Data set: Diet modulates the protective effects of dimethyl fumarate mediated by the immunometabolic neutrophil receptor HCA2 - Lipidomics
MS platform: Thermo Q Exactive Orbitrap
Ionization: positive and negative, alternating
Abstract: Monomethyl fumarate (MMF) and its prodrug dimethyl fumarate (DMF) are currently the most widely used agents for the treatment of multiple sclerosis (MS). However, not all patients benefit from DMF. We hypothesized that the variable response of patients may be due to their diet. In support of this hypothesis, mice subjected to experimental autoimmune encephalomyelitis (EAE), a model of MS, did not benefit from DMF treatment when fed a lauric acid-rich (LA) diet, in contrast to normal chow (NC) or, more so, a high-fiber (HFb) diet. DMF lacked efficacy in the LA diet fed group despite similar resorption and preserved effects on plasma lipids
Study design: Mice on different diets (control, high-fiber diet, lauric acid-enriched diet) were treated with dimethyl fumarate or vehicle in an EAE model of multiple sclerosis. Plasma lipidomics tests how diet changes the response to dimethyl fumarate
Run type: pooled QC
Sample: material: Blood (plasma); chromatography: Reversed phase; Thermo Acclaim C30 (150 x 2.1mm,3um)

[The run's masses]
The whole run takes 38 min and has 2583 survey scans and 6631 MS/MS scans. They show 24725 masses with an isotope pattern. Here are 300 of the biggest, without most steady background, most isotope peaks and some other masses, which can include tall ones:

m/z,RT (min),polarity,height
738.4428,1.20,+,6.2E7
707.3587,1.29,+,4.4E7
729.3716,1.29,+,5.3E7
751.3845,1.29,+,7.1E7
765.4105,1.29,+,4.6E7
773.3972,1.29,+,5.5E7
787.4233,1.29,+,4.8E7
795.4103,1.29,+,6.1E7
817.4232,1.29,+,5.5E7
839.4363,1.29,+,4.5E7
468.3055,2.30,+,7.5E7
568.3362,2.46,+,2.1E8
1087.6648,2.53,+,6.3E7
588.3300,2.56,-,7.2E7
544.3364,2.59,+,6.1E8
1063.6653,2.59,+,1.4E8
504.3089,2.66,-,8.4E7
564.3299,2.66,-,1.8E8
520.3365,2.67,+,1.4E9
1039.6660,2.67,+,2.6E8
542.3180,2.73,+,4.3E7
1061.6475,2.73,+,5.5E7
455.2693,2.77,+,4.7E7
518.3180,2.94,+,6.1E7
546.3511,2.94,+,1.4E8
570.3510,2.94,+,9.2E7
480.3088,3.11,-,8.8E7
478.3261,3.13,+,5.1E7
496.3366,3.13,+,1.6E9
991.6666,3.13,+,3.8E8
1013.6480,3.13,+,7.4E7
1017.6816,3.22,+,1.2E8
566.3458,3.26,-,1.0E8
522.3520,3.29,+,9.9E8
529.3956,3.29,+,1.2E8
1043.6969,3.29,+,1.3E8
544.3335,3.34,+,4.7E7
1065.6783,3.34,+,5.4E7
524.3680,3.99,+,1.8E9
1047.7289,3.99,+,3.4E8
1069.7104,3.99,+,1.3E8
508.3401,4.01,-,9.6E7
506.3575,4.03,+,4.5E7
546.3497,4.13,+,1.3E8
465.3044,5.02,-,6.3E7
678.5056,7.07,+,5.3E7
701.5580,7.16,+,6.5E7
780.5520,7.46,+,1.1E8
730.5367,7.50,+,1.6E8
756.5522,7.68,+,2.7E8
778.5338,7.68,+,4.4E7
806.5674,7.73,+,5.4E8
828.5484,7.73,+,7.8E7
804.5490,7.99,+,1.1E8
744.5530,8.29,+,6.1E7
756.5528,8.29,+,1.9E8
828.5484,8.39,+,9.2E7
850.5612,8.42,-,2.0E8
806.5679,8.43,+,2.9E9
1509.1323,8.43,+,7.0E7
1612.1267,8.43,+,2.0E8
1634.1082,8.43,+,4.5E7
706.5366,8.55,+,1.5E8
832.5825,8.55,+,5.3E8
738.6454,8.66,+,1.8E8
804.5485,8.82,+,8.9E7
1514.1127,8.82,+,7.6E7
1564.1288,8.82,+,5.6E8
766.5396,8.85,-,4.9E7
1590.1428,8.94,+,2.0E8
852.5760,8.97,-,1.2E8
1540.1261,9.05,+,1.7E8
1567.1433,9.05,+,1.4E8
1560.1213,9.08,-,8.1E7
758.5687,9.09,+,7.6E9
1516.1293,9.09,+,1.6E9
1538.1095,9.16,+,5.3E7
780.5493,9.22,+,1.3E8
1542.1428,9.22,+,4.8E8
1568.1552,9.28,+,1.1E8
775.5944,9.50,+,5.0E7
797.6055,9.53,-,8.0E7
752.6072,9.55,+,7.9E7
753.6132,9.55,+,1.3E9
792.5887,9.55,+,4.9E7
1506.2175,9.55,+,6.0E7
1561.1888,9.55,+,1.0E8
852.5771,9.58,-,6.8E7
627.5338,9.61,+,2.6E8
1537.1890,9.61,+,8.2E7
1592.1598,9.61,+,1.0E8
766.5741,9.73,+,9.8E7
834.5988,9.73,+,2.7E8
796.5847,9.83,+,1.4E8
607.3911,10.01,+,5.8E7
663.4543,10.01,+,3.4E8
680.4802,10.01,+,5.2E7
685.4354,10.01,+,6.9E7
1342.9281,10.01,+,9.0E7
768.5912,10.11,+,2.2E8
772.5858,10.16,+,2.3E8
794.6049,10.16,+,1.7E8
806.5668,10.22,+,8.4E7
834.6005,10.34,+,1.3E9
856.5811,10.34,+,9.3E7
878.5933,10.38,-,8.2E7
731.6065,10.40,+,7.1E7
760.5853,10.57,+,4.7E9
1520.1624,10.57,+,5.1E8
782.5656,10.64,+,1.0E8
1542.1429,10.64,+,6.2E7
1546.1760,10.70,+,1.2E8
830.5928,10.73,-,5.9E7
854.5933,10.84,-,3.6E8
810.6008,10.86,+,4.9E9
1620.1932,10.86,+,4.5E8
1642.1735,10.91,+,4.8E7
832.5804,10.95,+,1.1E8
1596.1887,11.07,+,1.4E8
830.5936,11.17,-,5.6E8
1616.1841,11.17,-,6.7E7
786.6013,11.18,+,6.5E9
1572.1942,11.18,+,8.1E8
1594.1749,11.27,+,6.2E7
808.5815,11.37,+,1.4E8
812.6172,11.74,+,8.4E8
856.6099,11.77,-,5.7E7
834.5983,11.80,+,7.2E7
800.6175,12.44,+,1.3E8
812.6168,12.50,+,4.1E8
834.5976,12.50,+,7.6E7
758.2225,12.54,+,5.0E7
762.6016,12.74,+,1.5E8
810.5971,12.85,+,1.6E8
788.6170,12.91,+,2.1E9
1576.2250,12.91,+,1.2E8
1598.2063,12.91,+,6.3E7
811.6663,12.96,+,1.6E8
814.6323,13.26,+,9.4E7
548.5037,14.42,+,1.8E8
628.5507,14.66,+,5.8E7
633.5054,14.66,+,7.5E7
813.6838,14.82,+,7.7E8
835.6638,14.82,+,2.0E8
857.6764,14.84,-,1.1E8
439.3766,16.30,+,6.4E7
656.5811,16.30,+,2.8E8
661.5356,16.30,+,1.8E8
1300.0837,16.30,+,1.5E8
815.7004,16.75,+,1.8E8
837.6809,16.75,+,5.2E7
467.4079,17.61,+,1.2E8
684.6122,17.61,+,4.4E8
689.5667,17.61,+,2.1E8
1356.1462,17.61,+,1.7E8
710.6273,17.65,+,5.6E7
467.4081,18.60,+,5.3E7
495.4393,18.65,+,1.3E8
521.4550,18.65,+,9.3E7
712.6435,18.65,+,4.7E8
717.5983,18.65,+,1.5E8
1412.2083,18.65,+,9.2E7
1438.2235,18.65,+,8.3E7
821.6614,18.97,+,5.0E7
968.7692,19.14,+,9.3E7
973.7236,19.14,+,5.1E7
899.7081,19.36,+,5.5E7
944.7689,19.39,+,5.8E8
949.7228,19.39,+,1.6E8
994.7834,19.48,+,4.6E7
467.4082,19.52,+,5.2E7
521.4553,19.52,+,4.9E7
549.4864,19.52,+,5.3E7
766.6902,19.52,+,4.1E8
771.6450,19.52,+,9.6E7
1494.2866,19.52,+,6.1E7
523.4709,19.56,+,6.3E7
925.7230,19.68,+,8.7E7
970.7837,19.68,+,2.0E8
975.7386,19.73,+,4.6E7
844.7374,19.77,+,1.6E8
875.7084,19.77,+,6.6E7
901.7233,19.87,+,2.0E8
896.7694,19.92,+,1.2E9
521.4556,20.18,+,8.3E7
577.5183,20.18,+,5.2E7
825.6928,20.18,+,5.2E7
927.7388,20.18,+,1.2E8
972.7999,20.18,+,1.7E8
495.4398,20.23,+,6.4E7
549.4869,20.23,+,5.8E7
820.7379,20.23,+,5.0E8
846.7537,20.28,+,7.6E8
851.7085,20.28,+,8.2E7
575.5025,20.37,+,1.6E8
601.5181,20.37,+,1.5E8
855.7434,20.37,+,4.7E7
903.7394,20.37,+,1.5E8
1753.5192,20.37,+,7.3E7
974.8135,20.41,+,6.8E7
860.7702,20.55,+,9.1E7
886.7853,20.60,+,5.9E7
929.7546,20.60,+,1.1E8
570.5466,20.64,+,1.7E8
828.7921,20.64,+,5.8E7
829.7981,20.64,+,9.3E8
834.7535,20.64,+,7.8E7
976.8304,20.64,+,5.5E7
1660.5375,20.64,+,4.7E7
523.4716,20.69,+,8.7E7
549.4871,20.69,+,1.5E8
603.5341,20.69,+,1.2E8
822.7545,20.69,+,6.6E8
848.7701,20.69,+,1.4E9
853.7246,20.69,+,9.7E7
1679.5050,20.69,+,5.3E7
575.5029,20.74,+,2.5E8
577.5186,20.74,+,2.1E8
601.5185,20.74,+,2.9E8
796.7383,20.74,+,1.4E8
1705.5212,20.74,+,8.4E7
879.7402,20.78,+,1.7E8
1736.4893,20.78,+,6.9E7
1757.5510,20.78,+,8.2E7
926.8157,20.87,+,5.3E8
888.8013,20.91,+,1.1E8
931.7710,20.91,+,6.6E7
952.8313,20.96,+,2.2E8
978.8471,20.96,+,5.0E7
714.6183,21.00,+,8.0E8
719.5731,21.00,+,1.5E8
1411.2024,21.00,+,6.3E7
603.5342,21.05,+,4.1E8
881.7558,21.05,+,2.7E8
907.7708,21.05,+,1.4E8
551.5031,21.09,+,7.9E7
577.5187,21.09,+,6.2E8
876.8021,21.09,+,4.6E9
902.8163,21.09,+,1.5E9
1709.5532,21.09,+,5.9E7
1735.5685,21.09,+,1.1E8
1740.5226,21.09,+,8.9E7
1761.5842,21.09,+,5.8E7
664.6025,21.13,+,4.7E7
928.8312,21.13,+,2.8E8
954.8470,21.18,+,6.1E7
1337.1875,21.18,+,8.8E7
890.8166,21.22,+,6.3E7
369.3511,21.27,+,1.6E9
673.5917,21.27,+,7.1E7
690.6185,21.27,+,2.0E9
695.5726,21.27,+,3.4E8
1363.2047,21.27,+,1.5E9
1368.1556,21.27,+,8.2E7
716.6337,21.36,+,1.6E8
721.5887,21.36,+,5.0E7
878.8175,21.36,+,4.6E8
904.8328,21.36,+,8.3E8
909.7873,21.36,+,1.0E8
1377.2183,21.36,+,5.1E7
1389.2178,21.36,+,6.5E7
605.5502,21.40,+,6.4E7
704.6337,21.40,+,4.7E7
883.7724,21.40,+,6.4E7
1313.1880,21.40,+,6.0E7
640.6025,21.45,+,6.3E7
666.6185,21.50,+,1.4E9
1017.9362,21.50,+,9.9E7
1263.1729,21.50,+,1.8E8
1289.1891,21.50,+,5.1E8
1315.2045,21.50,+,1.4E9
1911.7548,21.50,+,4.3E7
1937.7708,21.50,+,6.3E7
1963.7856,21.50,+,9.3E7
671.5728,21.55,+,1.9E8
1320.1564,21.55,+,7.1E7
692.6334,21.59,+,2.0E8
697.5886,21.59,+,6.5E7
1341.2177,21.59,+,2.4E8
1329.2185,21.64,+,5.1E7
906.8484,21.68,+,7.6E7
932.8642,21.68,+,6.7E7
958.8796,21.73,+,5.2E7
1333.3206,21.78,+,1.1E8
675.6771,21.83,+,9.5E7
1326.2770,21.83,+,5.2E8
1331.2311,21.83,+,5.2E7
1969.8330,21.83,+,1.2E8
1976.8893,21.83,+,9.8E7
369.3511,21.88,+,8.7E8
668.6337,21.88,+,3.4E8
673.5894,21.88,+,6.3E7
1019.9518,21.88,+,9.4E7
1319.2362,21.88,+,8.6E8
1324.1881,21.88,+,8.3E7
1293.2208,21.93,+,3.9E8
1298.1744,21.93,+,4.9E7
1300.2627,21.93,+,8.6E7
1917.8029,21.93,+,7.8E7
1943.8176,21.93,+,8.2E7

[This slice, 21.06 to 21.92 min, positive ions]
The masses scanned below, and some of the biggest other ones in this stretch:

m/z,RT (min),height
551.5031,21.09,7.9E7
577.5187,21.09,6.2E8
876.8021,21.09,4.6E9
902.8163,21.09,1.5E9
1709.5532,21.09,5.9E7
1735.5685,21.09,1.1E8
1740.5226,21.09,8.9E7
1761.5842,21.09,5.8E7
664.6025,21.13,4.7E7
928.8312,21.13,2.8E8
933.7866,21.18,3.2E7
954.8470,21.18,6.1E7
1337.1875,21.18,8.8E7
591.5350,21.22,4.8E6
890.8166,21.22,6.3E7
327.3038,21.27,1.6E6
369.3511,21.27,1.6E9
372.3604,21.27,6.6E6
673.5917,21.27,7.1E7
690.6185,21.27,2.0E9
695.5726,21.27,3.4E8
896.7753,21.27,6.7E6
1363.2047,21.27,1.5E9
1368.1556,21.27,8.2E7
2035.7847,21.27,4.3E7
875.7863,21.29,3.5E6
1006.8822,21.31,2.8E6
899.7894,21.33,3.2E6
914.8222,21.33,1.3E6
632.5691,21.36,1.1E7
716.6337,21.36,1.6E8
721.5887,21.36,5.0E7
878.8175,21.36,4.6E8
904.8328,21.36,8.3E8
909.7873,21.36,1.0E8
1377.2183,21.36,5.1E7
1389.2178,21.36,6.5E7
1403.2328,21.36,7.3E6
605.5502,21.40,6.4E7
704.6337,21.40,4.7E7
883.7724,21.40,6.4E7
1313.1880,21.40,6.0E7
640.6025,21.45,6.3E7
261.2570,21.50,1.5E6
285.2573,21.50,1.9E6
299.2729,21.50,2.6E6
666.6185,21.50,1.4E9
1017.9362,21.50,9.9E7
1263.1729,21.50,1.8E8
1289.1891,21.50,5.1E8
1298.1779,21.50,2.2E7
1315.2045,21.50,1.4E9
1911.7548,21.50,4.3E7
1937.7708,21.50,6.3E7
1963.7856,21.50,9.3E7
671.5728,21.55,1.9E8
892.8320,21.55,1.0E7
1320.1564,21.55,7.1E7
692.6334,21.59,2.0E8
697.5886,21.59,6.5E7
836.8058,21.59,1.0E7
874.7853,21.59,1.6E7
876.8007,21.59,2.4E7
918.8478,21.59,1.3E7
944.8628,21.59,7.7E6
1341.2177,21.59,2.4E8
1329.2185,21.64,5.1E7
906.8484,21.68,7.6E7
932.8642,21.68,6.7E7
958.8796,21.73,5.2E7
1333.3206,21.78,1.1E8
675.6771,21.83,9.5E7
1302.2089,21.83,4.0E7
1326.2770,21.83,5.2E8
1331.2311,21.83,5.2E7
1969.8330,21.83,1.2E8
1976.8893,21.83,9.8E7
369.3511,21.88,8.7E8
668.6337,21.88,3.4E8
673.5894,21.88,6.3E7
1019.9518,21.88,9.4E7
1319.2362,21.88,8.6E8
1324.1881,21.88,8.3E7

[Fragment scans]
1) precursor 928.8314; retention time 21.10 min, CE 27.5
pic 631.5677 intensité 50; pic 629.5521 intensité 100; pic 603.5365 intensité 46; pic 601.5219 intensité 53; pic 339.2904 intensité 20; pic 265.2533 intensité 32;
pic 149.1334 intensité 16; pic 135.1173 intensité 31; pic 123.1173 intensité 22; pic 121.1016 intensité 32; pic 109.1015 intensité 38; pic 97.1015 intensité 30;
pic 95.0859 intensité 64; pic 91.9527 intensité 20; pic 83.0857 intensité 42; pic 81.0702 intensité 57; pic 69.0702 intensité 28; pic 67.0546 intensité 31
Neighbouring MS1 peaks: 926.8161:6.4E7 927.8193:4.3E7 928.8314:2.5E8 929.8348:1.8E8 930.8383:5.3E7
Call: Level 3: TG 56:4 | C59H106O6 | [M+NH4]+.
Assigned peaks:
  631.5677 C41H75O4+
  629.5521 C41H73O4+
  603.5365 C39H71O4+
  601.5219 C39H69O4+
  339.2904 C21H39O3+
  265.2533 C18H33O+
  149.1334 C11H17+
  135.1173 C10H15+
  123.1173 C9H15+
  121.1016 C9H13+
  109.1015 C8H13+
  97.1015 C7H13+
  95.0859 C7H11+
  83.0857 C6H11+
  81.0702 C6H9+
  69.0702 C5H9+
  67.0546 C5H7+

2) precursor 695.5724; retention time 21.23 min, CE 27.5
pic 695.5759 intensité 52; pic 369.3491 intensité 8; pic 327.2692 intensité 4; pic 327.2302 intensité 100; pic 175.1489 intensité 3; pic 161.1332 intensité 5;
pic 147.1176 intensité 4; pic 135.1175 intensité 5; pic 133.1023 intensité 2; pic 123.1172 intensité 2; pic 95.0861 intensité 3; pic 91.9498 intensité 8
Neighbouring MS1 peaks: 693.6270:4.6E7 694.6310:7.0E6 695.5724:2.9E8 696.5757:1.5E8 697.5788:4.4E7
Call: Likely the lipid CE 20:4 (C47H76O2, [M+Na]+). Confidence 0.71.
Assigned peaks:
  695.5759 C47H76NaO2+ (precursor)
  327.2302 C20H32NaO2+
  161.1332 C12H17+
  135.1175 C10H15+

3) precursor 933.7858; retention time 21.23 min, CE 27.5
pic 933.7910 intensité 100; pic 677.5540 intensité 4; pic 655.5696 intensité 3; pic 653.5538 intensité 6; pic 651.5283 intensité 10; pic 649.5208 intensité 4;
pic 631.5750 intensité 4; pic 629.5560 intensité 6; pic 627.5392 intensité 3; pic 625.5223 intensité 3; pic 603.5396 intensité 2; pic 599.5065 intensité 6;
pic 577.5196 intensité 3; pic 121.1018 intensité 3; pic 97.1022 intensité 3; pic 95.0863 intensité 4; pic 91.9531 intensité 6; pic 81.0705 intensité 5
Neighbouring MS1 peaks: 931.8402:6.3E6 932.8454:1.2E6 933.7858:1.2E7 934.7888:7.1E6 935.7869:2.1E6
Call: Elutes with scan 1, and the two masses fit one molecule, C59H106O6, as [M+NH4]+ there and [M+Na]+ here. That would make the ion C59H106NaO6+.
Assigned peaks:
  933.7910 C59H106NaO6+ (precursor)
  677.5540 C43H74NaO4+
  649.5208 C41H70NaO4+
  629.5560 C41H73O4+
  603.5396 C39H71O4+
  121.1018 C9H13+
  97.1022 C7H13+
  95.0863 C7H11+
  81.0705 C6H9+

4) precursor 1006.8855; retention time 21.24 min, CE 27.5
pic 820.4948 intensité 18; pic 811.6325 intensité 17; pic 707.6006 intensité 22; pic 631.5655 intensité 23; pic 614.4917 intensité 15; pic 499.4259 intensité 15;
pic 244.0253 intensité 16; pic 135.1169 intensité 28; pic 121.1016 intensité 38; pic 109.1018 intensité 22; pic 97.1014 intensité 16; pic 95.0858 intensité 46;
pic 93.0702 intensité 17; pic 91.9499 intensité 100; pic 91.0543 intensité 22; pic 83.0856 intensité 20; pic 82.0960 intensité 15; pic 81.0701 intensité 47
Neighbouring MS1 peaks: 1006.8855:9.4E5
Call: Ion formula C65H116NO6+; adduct and structure open. A better scan would help confirm this. Confidence 0.97.
Assigned peaks:
  707.6006 C47H79O4+
  631.5655 C41H75O4+
  614.4917 C39H66O5+•
  135.1169 C10H15+
  121.1016 C9H13+
  109.1018 C8H13+
  97.1014 C7H13+
  95.0858 C7H11+
  93.0702 C7H9+
  91.0543 C7H7+
  83.0856 C6H11+
  81.0701 C6H9+

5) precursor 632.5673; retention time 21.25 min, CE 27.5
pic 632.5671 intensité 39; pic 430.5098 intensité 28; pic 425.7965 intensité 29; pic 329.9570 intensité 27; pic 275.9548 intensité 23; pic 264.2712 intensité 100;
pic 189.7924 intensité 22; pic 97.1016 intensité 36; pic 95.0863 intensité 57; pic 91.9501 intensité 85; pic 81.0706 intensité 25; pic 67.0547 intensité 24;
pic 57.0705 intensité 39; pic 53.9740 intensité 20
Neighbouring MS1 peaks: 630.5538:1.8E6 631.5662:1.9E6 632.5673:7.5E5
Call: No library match. Formula: undetermined. By mass alone: 97.1016 C7H13+, 95.0863 C7H11+, 81.0706 C6H9+, 67.0547 C5H7+, 57.0705 C4H9+.

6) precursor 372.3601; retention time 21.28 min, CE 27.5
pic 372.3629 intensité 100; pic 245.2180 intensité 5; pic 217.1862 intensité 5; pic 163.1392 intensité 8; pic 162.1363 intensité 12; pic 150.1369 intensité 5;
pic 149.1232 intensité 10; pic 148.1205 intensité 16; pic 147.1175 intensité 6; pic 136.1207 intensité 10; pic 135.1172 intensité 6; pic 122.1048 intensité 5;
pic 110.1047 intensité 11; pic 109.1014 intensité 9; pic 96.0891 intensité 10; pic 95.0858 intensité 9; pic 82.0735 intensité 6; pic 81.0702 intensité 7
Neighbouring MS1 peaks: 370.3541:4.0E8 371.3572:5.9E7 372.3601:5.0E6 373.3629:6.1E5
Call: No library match. Formula: undetermined. By mass alone: 147.1175 C11H15+, 135.1172 C10H15+, 109.1014 C8H13+, 95.0858 C7H11+, 81.0702 C6H9+.

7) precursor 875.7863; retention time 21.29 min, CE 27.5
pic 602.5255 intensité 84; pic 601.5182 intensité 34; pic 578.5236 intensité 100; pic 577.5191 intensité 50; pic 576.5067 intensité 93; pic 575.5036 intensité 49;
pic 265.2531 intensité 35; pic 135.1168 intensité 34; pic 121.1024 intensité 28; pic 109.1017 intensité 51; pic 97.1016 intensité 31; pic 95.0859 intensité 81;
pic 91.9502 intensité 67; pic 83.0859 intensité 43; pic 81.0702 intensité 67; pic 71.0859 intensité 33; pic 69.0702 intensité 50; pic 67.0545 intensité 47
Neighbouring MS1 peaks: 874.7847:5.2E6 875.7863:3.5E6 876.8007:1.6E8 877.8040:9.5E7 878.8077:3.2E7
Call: Best ion formula, uncertain: C55H104NO6+. What was isolated is the M+1 isotope of that ion. Confidence 0.90.

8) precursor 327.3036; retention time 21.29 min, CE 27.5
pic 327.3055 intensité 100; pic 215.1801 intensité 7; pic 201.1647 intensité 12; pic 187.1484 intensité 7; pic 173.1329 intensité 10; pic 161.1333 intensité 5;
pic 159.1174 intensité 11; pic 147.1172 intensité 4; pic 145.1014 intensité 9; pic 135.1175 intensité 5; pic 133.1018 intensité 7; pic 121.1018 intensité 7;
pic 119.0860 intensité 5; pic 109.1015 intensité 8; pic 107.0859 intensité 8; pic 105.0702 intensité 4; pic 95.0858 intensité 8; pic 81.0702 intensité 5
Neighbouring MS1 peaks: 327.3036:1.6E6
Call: Best ion formula, uncertain: C24H39+. Confidence 0.74.
Assigned peaks:
  327.3055 C24H39+ (precursor)
  215.1801 C16H23+ (loss of C8H16)
  201.1647 C15H21+ (loss of C9H18)
  187.1484 C14H19+ (loss of C10H20)
  173.1329 C13H17+ (loss of C11H22)
  161.1333 C12H17+ (loss of C12H22)
  159.1174 C12H15+ (loss of C12H24)
  147.1172 C11H15+ (loss of C13H24)
  145.1014 C11H13+ (loss of C13H26)
  135.1175 C10H15+ (loss of C14H24)
  133.1018 C10H13+ (loss of C14H26)
  121.1018 C9H13+
  119.0860 C9H11+
  109.1015 C8H13+
  107.0859 C8H11+
  105.0702 C8H9+
  95.0858 C7H11+
  81.0702 C6H9+

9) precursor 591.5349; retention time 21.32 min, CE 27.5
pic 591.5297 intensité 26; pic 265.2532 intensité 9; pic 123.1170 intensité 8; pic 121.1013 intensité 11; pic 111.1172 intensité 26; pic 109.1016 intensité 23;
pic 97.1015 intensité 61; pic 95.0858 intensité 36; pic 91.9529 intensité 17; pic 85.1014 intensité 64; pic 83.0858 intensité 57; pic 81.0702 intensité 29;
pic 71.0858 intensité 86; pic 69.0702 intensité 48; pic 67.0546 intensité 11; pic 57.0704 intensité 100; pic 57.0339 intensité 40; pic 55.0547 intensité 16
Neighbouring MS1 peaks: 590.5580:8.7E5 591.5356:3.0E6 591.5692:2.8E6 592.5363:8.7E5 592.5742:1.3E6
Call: Ion formula C38H71O4+; adduct and structure open. Confidence 1.00.
Assigned peaks:
  591.5297 C38H71O4+ (precursor)
  265.2532 C18H33O+
  123.1170 C9H15+
  121.1013 C9H13+
  111.1172 C8H15+
  109.1016 C8H13+
  97.1015 C7H13+
  95.0858 C7H11+
  85.1014 C6H13+
  83.0858 C6H11+
  81.0702 C6H9+
  71.0858 C5H11+
  69.0702 C5H9+
  67.0546 C5H7+
  57.0704 C4H9+
  57.0339 C3H5O+
  55.0547 C4H7+

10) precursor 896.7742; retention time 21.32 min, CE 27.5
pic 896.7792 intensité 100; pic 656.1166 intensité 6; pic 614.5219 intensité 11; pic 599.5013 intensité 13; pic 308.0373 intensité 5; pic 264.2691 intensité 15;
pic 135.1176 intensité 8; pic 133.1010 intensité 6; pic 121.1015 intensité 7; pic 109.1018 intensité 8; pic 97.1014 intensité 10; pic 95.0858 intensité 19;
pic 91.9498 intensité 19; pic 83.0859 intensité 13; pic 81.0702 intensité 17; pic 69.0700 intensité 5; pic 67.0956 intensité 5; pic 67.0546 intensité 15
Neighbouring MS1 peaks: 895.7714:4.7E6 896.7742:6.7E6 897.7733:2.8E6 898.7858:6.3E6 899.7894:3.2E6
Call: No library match. Formula: undetermined. By mass alone: 135.1176 C10H15+, 121.1015 C9H13+, 109.1018 C8H13+, 97.1014 C7H13+, 95.0858 C7H11+, 83.0859 C6H11+, 81.0702 C6H9+, 69.0700 C5H9+, 67.0546 C5H7+.

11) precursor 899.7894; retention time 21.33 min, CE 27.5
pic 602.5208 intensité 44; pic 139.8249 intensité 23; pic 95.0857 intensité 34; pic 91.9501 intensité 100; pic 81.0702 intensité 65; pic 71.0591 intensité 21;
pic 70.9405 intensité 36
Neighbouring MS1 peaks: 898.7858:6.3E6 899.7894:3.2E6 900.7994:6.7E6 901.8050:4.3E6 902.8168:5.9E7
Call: Ion formula C57H104NO6+; adduct and structure open. What was isolated is the M+1 isotope of that ion.

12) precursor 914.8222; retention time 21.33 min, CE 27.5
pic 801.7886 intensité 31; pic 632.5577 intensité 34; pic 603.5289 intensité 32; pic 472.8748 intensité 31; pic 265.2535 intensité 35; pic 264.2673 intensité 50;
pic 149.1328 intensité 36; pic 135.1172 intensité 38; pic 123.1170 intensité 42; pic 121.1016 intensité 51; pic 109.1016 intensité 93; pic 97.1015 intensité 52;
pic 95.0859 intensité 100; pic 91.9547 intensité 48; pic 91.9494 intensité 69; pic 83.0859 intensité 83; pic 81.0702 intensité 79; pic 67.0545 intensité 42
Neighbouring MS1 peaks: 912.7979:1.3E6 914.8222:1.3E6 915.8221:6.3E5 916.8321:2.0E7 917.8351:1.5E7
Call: Best ion formula, uncertain: C58H108NO6+. Confidence 0.59.
Assigned peaks:
  801.7886 C57H101O+
  265.2535 C18H33O+
  149.1328 C11H17+
  135.1172 C10H15+
  123.1170 C9H15+
  121.1016 C9H13+
  109.1016 C8H13+
  97.1015 C7H13+
  95.0859 C7H11+
  83.0859 C6H11+
  81.0702 C6H9+
  67.0545 C5H7+

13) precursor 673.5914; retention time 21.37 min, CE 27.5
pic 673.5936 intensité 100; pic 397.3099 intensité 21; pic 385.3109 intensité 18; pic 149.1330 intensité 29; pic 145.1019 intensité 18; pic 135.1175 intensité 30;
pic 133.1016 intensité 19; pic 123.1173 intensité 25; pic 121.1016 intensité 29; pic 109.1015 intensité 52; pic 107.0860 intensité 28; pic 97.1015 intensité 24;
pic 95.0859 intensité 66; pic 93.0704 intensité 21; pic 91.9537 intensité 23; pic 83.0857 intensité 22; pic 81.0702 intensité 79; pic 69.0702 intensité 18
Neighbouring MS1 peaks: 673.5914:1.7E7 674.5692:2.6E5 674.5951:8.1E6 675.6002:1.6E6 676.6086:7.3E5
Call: Elutes with scan 2, and the two masses fit one molecule, C47H76O2, as [M+Na]+ there and [M+H]+ here. Likely the lipid CE 20:4 (C47H76O2, [M+H]+). Confidence 0.81.
Assigned peaks:
  673.5936 C47H77O2+ (precursor)
  397.3099 C27H41O2+
  385.3109 C26H41O2+
  149.1330 C11H17+
  145.1019 C11H13+
  135.1175 C10H15+
  133.1016 C10H13+
  123.1173 C9H15+
  121.1016 C9H13+
  109.1015 C8H13+
  107.0860 C8H11+
  97.1015 C7H13+
  95.0859 C7H11+
  93.0704 C7H9+
  83.0857 C6H11+
  81.0702 C6H9+
  69.0702 C5H9+

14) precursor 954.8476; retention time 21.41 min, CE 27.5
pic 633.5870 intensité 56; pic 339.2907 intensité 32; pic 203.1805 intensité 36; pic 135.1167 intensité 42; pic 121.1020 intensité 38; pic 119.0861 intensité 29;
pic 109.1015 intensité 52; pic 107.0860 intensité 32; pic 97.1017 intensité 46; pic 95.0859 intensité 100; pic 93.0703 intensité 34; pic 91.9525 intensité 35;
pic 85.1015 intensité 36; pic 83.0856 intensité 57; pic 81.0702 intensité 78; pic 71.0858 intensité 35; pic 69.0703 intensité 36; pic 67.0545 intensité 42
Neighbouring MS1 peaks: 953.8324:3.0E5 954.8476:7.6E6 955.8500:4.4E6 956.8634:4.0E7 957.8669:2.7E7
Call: Ion formula C61H112NO6+; adduct and structure open. Confidence 0.99.
Assigned peaks:
  339.2907 C21H39O3+
  203.1805 C15H23+
  135.1167 C10H15+
  121.1020 C9H13+
  119.0861 C9H11+
  109.1015 C8H13+
  107.0860 C8H11+
  97.1017 C7H13+
  95.0859 C7H11+
  93.0703 C7H9+
  85.1015 C6H13+
  83.0856 C6H11+
  81.0702 C6H9+
  71.0858 C5H11+
  69.0703 C5H9+
  67.0545 C5H7+

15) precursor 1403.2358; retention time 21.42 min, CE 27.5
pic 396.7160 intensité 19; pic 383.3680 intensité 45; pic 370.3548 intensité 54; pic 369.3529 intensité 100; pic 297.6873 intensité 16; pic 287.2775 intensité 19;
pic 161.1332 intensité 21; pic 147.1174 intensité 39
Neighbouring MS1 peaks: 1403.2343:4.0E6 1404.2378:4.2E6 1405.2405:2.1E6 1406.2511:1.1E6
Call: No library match. Formula: undetermined. By mass alone: 161.1332 C12H17+, 147.1174 C11H15+.

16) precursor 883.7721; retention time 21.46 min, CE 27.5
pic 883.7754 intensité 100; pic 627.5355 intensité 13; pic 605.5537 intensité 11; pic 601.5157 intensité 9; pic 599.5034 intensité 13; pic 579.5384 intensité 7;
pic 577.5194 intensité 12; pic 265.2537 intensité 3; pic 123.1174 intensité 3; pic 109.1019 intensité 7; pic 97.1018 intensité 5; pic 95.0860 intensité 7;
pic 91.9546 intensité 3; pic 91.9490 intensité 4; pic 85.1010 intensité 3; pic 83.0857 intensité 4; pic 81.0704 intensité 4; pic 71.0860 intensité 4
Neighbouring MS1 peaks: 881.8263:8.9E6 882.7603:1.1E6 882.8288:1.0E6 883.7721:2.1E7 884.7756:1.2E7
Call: Likely formula C55H104O6 ([M+Na]+, ion C55H104NaO6+). Confidence 0.93.
Assigned peaks:
  883.7754 C55H104NaO6+ (precursor)
  627.5355 C39H72NaO4+
  601.5157 C37H70NaO4+
  599.5034 C37H68NaO4+
  265.2537 C18H33O+
  123.1174 C9H15+
  109.1019 C8H13+
  97.1018 C7H13+
  95.0860 C7H11+
  85.1010 C6H13+
  83.0857 C6H11+
  81.0704 C6H9+
  71.0860 C5H11+

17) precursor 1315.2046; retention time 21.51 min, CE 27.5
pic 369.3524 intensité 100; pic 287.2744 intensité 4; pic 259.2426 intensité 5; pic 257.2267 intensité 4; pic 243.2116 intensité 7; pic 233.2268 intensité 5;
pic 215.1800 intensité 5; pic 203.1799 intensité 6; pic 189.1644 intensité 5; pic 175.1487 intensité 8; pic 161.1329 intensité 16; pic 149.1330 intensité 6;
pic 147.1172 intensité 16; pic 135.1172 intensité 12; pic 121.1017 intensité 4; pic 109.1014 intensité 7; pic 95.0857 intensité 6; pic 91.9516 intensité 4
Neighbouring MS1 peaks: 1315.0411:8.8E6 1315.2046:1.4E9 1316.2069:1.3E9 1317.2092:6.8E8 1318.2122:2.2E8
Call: Lipid CE 18:2 (C45H76O2, [2M+NH4]+); chains and positions are not fixed. Another ion of the same compound would help confirm this. Confidence 0.91.
Assigned peaks:
  369.3524 C27H45+
  287.2744 C21H35+
  259.2426 C19H31+
  257.2267 C19H29+
  243.2116 C18H27+
  233.2268 C17H29+
  215.1800 C16H23+
  203.1799 C15H23+
  189.1644 C14H21+
  175.1487 C13H19+
  161.1329 C12H17+
  149.1330 C11H17+
  147.1172 C11H15+
  135.1172 C10H15+
  121.1017 C9H13+
  109.1014 C8H13+
  95.0857 C7H11+

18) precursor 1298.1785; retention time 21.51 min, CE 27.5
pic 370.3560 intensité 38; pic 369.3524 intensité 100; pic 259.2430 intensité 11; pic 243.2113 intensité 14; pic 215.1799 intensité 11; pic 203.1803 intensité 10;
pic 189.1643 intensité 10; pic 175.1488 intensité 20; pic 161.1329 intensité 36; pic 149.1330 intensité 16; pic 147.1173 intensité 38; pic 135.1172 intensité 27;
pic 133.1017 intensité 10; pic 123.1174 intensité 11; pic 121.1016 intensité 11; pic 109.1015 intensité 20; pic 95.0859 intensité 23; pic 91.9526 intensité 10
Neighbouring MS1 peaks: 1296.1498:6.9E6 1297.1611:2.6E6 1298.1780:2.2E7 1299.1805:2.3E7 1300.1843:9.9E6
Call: Comes out with scan 17, and together they fit one molecule, C45H76O2, as [2M+NH4]+ there and [2M+H]+ here. Lipid CE 18:2 (C45H76O2, [2M+H]+); chains and positions are not fixed. Another ion of the same compound would help confirm this. Confidence 0.91.
Assigned peaks:
  369.3524 C27H45+
  259.2430 C19H31+
  243.2113 C18H27+
  215.1799 C16H23+
  203.1803 C15H23+
  189.1643 C14H21+
  175.1488 C13H19+
  161.1329 C12H17+
  149.1330 C11H17+
  147.1173 C11H15+
  135.1172 C10H15+
  133.1017 C10H13+
  123.1174 C9H15+
  121.1016 C9H13+
  109.1015 C8H13+
  95.0859 C7H11+

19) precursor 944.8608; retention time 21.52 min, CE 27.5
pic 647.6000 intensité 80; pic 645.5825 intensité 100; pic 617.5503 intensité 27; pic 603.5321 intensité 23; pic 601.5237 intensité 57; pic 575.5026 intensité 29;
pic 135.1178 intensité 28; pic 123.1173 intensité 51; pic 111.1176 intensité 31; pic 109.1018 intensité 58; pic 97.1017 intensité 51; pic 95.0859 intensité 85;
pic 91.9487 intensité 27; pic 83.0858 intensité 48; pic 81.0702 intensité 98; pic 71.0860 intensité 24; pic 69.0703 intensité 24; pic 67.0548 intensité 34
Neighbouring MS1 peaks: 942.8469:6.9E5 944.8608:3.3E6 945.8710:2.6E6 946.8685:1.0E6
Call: triacylglycerol; TG 57:3; C60H110O6; [M+NH4]+.
Assigned peaks:
  647.6000 C42H79O4+
  645.5825 C42H77O4+
  617.5503 C40H73O4+
  603.5321 C39H71O4+
  601.5237 C39H69O4+
  575.5026 C37H67O4+
  135.1178 C10H15+
  123.1173 C9H15+
  111.1176 C8H15+
  109.1018 C8H13+
  97.1017 C7H13+
  95.0859 C7H11+
  83.0858 C6H11+
  81.0702 C6H9+
  71.0860 C5H11+
  69.0703 C5H9+
  67.0548 C5H7+

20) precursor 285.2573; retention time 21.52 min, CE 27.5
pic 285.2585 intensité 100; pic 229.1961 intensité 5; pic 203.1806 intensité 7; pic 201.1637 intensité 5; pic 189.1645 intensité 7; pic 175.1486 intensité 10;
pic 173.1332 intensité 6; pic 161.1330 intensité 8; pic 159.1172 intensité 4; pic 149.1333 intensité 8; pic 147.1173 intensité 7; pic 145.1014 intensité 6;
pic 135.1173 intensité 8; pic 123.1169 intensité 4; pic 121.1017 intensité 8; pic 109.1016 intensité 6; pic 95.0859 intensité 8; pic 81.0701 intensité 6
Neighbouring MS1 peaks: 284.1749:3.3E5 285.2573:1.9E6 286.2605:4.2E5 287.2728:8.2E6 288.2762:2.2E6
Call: Ion formula C21H33+; adduct and structure open. Confidence 1.00.
Assigned peaks:
  285.2585 C21H33+ (precursor)
  229.1961 C17H25+ (loss of C4H8)
  203.1806 C15H23+ (loss of C6H10)
  201.1637 C15H21+ (loss of C6H12)
  189.1645 C14H21+ (loss of C7H12)
  175.1486 C13H19+ (loss of C8H14)
  173.1332 C13H17+ (loss of C8H16)
  161.1330 C12H17+ (loss of C9H16)
  159.1172 C12H15+ (loss of C9H18)
  149.1333 C11H17+ (loss of C10H16)
  147.1173 C11H15+ (loss of C10H18)
  145.1014 C11H13+ (loss of C10H20)
  135.1173 C10H15+ (loss of C11H18)
  123.1169 C9H15+ (loss of C12H18)
  121.1017 C9H13+ (loss of C12H20)
  109.1016 C8H13+ (loss of C13H20)
  95.0859 C7H11+ (loss of C14H22)
  81.0701 C6H9+
Structure candidates, most likely first:
  pregnanediol, CC(O)C1CCC2C3CCC4CC(O)CCC4(C)C3CCC12C as [M+H-2H2O]+: 0.45
  5alpha-pregnene-3beta-ol, C=CC1CCC2C3CCC4CC(O)CCC4(C)C3CCC12C as [M+H-H2O]+: 0.04
  none of these: 0.51

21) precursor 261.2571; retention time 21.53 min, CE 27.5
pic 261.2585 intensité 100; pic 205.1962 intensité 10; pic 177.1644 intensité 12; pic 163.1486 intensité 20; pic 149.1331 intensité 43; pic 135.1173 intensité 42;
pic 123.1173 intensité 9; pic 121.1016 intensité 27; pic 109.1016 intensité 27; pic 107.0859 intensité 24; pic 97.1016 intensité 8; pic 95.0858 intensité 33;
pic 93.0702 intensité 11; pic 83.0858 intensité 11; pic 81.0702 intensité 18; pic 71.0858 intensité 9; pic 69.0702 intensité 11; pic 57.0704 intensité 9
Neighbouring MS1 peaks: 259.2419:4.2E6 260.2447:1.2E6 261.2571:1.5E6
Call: Ion formula C19H33+; adduct and structure open. Confidence 1.00.
Assigned peaks:
  261.2585 C19H33+ (precursor)
  205.1962 C15H25+ (loss of C4H8)
  177.1644 C13H21+ (loss of C6H12)
  163.1486 C12H19+ (loss of C7H14)
  149.1331 C11H17+ (loss of C8H16)
  135.1173 C10H15+ (loss of C9H18)
  123.1173 C9H15+ (loss of C10H18)
  121.1016 C9H13+ (loss of C10H20)
  109.1016 C8H13+ (loss of C11H20)
  107.0859 C8H11+ (loss of C11H22)
  97.1016 C7H13+ (loss of C12H20)
  95.0858 C7H11+ (loss of C12H22)
  93.0702 C7H9+ (loss of C12H24)
  83.0858 C6H11+ (loss of C13H22)
  81.0702 C6H9+ (loss of C13H24)
  71.0858 C5H11+ (loss of C14H22)
  69.0702 C5H9+ (loss of C14H24)
  57.0704 C4H9+

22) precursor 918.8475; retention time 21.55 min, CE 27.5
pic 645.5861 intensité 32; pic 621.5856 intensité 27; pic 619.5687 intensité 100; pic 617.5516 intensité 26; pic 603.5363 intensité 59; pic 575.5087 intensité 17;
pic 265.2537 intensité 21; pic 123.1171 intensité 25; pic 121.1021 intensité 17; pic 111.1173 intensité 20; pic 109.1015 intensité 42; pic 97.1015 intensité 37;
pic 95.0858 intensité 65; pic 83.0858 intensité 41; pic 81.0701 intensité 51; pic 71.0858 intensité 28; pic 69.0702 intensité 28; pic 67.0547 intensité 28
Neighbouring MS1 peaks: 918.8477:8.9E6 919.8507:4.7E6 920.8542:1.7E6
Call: Lipid: TG 55:2 (C58H108O6, [M+NH4]+).
Assigned peaks:
  645.5861 C42H77O4+
  621.5856 C40H77O4+
  619.5687 C40H75O4+
  617.5516 C40H73O4+
  603.5363 C39H71O4+
  575.5087 C37H67O4+
  265.2537 C18H33O+
  123.1171 C9H15+
  121.1021 C9H13+
  111.1173 C8H15+
  109.1015 C8H13+
  97.1015 C7H13+
  95.0858 C7H11+
  83.0858 C6H11+
  81.0701 C6H9+
  71.0858 C5H11+
  69.0702 C5H9+
  67.0547 C5H7+

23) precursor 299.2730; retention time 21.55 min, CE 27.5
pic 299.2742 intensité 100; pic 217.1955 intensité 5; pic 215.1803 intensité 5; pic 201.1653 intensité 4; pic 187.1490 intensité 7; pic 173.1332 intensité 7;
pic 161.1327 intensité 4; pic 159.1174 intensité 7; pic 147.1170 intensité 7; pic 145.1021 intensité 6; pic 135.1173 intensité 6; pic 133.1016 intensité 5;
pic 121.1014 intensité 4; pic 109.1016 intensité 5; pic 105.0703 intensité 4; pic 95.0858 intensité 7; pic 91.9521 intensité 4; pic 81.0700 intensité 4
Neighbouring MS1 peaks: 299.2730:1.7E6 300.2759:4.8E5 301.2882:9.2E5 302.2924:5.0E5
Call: Ion formula C22H35+; adduct and structure open. Confidence 0.98.
Assigned peaks:
  299.2742 C22H35+ (precursor)
  217.1955 C16H25+ (loss of C6H10)
  215.1803 C16H23+ (loss of C6H12)
  201.1653 C15H21+ (loss of C7H14)
  187.1490 C14H19+ (loss of C8H16)
  173.1332 C13H17+ (loss of C9H18)
  161.1327 C12H17+ (loss of C10H18)
  159.1174 C12H15+ (loss of C10H20)
  147.1170 C11H15+ (loss of C11H20)
  145.1021 C11H13+ (loss of C11H22)
  135.1173 C10H15+ (loss of C12H20)
  133.1016 C10H13+ (loss of C12H22)
  121.1014 C9H13+ (loss of C13H22)
  109.1016 C8H13+ (loss of C14H22)
  105.0703 C8H9+ (loss of C14H26)
  95.0858 C7H11+
  81.0700 C6H9+

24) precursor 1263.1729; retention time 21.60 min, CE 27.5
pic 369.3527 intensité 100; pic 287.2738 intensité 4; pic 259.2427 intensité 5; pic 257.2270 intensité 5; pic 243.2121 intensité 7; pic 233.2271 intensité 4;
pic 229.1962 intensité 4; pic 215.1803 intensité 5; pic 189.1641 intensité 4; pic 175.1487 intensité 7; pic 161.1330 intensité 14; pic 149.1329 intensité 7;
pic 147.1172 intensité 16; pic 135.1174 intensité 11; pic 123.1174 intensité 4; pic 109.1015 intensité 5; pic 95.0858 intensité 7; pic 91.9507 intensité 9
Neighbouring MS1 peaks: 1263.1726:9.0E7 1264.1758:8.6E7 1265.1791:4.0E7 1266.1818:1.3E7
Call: Lipid CE 16:1 (C43H74O2, [2M+NH4]+); chains and positions are not fixed. Another ion of the same compound would help confirm this. Confidence 0.91.
Assigned peaks:
  369.3527 C27H45+
  259.2427 C19H31+
  257.2270 C19H29+
  243.2121 C18H27+
  229.1962 C17H25+
  215.1803 C16H23+
  189.1641 C14H21+
  175.1487 C13H19+
  161.1330 C12H17+
  149.1329 C11H17+
  147.1172 C11H15+
  135.1174 C10H15+
  123.1174 C9H15+
  109.1015 C8H13+
  95.0858 C7H11+

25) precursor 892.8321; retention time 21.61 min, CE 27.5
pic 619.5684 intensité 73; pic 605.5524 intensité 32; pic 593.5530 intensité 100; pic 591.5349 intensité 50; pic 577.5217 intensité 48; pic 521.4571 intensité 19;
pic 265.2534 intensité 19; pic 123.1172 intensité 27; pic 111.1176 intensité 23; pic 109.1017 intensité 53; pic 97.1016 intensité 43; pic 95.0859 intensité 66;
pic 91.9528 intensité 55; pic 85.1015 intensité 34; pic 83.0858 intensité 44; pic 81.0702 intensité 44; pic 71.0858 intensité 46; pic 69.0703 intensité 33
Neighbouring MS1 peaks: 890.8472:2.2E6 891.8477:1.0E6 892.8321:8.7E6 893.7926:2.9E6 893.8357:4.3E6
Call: Level 3: TG 53:1 | C56H106O6 | [M+NH4]+. Only the total of carbons and double bonds is known.
Assigned peaks:
  619.5684 C40H75O4+
  605.5524 C39H73O4+
  593.5530 C38H73O4+
  591.5349 C38H71O4+
  577.5217 C37H69O4+
  521.4571 C33H61O4+
  265.2534 C18H33O+
  123.1172 C9H15+
  111.1176 C8H15+
  109.1017 C8H13+
  97.1016 C7H13+
  95.0859 C7H11+
  85.1015 C6H13+
  83.0858 C6H11+
  81.0702 C6H9+
  71.0858 C5H11+
  69.0703 C5H9+

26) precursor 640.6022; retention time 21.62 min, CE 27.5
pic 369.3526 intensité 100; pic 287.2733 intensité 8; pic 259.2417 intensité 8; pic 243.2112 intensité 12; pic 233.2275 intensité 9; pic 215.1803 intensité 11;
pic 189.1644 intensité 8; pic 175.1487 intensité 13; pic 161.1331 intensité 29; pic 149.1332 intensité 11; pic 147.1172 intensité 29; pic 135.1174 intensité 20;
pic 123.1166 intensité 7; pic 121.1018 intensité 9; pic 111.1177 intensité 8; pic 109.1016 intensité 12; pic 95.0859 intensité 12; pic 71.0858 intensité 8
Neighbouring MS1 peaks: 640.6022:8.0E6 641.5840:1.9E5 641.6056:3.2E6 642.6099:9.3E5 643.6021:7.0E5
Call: Elutes with scan 24, and the two masses fit one molecule, C43H74O2, as [2M+NH4]+ there and [M+NH4]+ here. Level 3: CE 16:1 | C43H74O2 | [M+NH4]+.
Assigned peaks:
  369.3526 C27H45+
  287.2733 C21H35+
  259.2417 C19H31+
  243.2112 C18H27+
  233.2275 C17H29+
  215.1803 C16H23+
  189.1644 C14H21+
  175.1487 C13H19+
  161.1331 C12H17+
  149.1332 C11H17+
  147.1172 C11H15+
  135.1174 C10H15+
  123.1166 C9H15+
  121.1018 C9H13+
  111.1177 C8H15+
  109.1016 C8H13+
  95.0859 C7H11+
  71.0858 C5H11+

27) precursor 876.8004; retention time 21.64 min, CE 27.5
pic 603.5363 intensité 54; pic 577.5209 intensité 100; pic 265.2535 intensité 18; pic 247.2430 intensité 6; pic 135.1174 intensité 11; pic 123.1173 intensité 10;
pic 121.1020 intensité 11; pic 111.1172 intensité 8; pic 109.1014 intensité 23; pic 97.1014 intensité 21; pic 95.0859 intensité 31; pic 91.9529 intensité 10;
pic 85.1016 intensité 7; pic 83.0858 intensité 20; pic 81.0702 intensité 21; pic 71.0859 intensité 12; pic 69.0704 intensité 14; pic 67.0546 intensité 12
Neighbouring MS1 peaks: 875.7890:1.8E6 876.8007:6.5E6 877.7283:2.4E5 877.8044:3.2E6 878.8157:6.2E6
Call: [M+NH4]+ of TG 52:2, C55H102O6 (rule-based lipid annotation).
Assigned peaks:
  603.5363 C39H71O4+
  577.5209 C37H69O4+
  265.2535 C18H33O+
  247.2430 C18H31+
  135.1174 C10H15+
  123.1173 C9H15+
  121.1020 C9H13+
  111.1172 C8H15+
  109.1014 C8H13+
  97.1014 C7H13+
  95.0859 C7H11+
  85.1016 C6H13+
  83.0858 C6H11+
  81.0702 C6H9+
  71.0859 C5H11+
  69.0704 C5H9+
  67.0546 C5H7+

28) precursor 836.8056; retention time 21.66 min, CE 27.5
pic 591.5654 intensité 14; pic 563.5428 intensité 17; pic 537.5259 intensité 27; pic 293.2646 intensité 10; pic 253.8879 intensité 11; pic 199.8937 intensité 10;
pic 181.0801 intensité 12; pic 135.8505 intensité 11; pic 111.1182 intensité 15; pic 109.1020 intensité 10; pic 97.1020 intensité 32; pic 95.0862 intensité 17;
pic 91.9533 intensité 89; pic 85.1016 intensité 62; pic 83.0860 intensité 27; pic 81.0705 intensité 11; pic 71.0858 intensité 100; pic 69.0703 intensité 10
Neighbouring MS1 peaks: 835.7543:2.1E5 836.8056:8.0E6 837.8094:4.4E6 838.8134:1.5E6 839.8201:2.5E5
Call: Likely formula C53H102O5 ([M+NH4]+, ion C53H106NO5+). Confidence 0.91.
Assigned peaks:
  563.5428 C37H71O3+
  537.5259 C35H69O3+
  111.1182 C8H15+
  109.1020 C8H13+
  97.1020 C7H13+
  95.0862 C7H11+
  85.1016 C6H13+
  83.0860 C6H11+
  81.0705 C6H9+
  71.0858 C5H11+
  69.0703 C5H9+

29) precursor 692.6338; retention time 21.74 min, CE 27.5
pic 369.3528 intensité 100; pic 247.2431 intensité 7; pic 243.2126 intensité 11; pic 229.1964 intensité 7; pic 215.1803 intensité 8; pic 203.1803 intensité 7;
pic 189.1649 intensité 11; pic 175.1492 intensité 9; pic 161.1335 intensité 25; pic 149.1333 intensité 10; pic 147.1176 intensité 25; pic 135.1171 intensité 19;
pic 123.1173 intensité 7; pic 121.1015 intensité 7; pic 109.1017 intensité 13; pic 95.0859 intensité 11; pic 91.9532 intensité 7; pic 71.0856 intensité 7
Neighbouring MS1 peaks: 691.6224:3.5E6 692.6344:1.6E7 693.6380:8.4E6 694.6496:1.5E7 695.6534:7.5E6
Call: Lipid: CE 20:3 (C47H78O2, [M+NH4]+).
Assigned peaks:
  369.3528 C27H45+
  247.2431 C18H31+
  243.2126 C18H27+
  229.1964 C17H25+
  215.1803 C16H23+
  203.1803 C15H23+
  189.1649 C14H21+
  175.1492 C13H19+
  161.1335 C12H17+
  149.1333 C11H17+
  147.1176 C11H15+
  135.1171 C10H15+
  123.1173 C9H15+
  121.1015 C9H13+
  109.1017 C8H13+
  95.0859 C7H11+
  71.0856 C5H11+

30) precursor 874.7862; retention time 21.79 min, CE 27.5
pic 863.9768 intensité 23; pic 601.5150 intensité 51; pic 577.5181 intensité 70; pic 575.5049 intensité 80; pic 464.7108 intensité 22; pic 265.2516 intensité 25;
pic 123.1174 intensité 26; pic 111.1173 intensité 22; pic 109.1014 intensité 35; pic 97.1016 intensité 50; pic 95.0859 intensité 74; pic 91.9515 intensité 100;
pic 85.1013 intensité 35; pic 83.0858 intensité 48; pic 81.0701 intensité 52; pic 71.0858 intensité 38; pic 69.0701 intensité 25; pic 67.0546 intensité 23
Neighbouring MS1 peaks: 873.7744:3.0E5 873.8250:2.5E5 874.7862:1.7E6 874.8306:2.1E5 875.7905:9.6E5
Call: triacylglycerol; TG 52:3; C55H100O6; [M+NH4]+.
Assigned peaks:
  577.5181 C37H69O4+
  575.5049 C37H67O4+
  265.2516 C18H33O+
  123.1174 C9H15+
  111.1173 C8H15+
  109.1014 C8H13+
  97.1016 C7H13+
  95.0859 C7H11+
  85.1013 C6H13+
  83.0858 C6H11+
  81.0701 C6H9+
  71.0858 C5H11+
  69.0701 C5H9+
  67.0546 C5H7+

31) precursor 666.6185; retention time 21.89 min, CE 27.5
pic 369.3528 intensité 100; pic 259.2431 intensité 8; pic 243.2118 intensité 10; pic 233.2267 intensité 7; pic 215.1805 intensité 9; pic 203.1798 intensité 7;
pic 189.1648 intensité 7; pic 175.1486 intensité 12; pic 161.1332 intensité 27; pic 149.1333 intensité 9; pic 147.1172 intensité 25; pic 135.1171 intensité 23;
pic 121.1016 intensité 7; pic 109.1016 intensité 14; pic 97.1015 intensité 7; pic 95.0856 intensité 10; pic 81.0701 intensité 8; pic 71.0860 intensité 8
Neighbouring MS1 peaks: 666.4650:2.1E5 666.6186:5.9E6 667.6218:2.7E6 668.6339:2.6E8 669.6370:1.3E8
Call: This mass peaks at the same time as that of scan 17, and the two masses fit one molecule, C45H76O2, as [2M+NH4]+ there and [M+NH4]+ here. CE 18:2, C45H76O2, [M+NH4]+; cholesteryl ester by its class-specific fragments.
Assigned peaks:
  369.3528 C27H45+
  259.2431 C19H31+
  243.2118 C18H27+
  233.2267 C17H29+
  215.1805 C16H23+
  203.1798 C15H23+
  189.1648 C14H21+
  175.1486 C13H19+
  161.1332 C12H17+
  149.1333 C11H17+
  147.1172 C11H15+
  135.1171 C10H15+
  121.1016 C9H13+
  109.1016 C8H13+
  97.1015 C7H13+
  95.0856 C7H11+
  81.0701 C6H9+
  71.0860 C5H11+

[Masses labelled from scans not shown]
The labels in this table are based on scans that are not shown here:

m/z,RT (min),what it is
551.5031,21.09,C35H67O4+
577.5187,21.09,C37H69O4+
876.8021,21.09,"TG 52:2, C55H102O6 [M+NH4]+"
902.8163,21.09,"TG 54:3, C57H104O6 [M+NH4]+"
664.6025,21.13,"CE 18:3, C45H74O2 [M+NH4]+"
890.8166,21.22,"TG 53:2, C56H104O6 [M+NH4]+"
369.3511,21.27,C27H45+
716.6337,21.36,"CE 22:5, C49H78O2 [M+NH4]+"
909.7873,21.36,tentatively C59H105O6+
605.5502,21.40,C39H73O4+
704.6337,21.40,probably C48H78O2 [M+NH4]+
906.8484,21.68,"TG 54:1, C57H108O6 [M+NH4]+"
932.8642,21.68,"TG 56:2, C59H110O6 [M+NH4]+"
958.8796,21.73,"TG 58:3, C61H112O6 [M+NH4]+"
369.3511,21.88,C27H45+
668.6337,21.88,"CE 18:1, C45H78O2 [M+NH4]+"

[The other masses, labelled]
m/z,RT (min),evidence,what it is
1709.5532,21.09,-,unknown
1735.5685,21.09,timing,probably [2M+NH4]+ of the molecule that gives 876.8021 (TG 52:2)
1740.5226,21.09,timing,probably [2M+Na]+ of the molecule that gives 876.8021 (TG 52:2)
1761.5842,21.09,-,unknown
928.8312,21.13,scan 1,"TG 56:4, C59H106O6 [M+NH4]+"
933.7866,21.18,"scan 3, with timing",probably [M+Na]+ of the molecule that gives 928.8312 (TG 56:4)
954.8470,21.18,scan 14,C61H112NO6+
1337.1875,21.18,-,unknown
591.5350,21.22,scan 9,C38H71O4+
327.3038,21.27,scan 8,tentatively C24H39+
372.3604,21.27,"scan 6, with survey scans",probably an isotope peak of 369.3511
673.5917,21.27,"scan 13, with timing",probably [M+H]+ of the molecule that gives 695.5726 (likely CE 20:4)
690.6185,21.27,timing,probably [M+NH4]+ of the molecule that gives 695.5726 (likely CE 20:4)
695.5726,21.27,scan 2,"likely CE 20:4, C47H76O2 [M+Na]+"
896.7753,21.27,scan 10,unknown
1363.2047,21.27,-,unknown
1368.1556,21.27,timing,probably [2M+Na]+ of the molecule that gives 695.5726 (likely CE 20:4)
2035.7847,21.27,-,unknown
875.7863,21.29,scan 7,perhaps an isotope peak of C55H104NO6+
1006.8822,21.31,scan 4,probably C65H116NO6+
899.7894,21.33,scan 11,perhaps an isotope peak of C57H104NO6+
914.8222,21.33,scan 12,tentatively C58H108NO6+
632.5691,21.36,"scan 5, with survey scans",probably an isotope peak of 631.5657
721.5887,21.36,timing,probably [M+Na]+ of the molecule that gives 716.6337 (CE 22:5)
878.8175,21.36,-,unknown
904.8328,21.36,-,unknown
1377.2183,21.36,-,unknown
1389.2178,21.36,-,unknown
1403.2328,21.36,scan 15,unknown
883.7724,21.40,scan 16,probably C55H104O6 [M+Na]+
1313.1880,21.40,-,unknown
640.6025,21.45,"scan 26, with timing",probably [M+NH4]+ of the molecule that gives 1263.1729 (likely CE 16:1)
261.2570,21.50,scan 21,C19H33+
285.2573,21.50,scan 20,C21H33+
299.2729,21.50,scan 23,C22H35+
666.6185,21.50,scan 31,"CE 18:2, C45H76O2 [M+NH4]+"
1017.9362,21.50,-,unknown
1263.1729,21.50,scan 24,"likely CE 16:1, C43H74O2 [2M+NH4]+"
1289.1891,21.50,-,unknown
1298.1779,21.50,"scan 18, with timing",probably [2M+H]+ of the molecule that gives 666.6185 (CE 18:2)
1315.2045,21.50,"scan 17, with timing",probably [2M+NH4]+ of the molecule that gives 666.6185 (CE 18:2)
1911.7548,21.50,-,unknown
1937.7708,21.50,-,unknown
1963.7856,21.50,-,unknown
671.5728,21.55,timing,probably [M+Na]+ of the molecule that gives 666.6185 (CE 18:2)
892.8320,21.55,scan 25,"TG 53:1, C56H106O6 [M+NH4]+"
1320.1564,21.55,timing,probably [2M+Na]+ of the molecule that gives 666.6185 (CE 18:2)
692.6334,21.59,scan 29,"CE 20:3, C47H78O2 [M+NH4]+"
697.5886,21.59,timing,probably [M+Na]+ of the molecule that gives 692.6334 (CE 20:3)
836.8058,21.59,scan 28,probably C53H102O5 [M+NH4]+
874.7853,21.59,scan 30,"TG 52:3, C55H100O6 [M+NH4]+"
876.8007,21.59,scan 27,"TG 52:2, C55H102O6 [M+NH4]+"
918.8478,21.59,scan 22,"TG 55:2, C58H108O6 [M+NH4]+"
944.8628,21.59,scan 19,"TG 57:3, C60H110O6 [M+NH4]+"
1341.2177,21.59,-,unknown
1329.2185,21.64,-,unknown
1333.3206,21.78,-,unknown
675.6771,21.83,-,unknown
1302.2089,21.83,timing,probably [2M+H]+ of the molecule that gives 668.6337 (CE 18:1)
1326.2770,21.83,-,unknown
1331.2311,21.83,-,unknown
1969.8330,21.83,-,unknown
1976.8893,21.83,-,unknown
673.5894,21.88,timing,probably [M+Na]+ of the molecule that gives 668.6337 (CE 18:1)
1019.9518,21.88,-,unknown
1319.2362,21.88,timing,probably [2M+NH4]+ of the molecule that gives 668.6337 (CE 18:1)
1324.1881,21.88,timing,probably [2M+Na]+ of the molecule that gives 668.6337 (CE 18:1)

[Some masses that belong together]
- At 21.09 min, 3 masses probably come from one molecule, TG 52:2 (C55H102O6): 876.8021 [M+NH4]+, 1740.5226 [2M+Na]+ and 1735.5685 [2M+NH4]+.
- At 21.13 min, 2 masses probably come from one molecule, TG 56:4 (C59H106O6): 928.8312 [M+NH4]+ and 933.7866 [M+Na]+.
- At 21.27 min, 4 masses probably come from one molecule, likely CE 20:4 (C47H76O2): 695.5726 [M+Na]+, 673.5917 [M+H]+, 690.6185 [M+NH4]+ and 1368.1556 [2M+Na]+.
- At 21.36 min, 2 masses probably come from one molecule, CE 22:5 (C49H78O2): 716.6337 [M+NH4]+ and 721.5887 [M+Na]+.
- At 21.50 min, 5 masses probably come from one molecule, CE 18:2 (C45H76O2): 666.6185 [M+NH4]+, 671.5728 [M+Na]+, 1298.1779 [2M+H]+, 1320.1564 [2M+Na]+ and 1315.2045 [2M+NH4]+.
- At 21.50 min, 2 masses probably come from one molecule, likely CE 16:1 (C43H74O2): 1263.1729 [2M+NH4]+ and 640.6025 [M+NH4]+.
- At 21.59 min, 2 masses probably come from one molecule, CE 20:3 (C47H78O2): 692.6334 [M+NH4]+ and 697.5886 [M+Na]+.
- At 21.88 min, 5 masses probably come from one molecule, CE 18:1 (C45H78O2): 668.6337 [M+NH4]+, 673.5894 [M+Na]+, 1302.2089 [2M+H]+, 1324.1881 [2M+Na]+ and 1319.2362 [2M+NH4]+.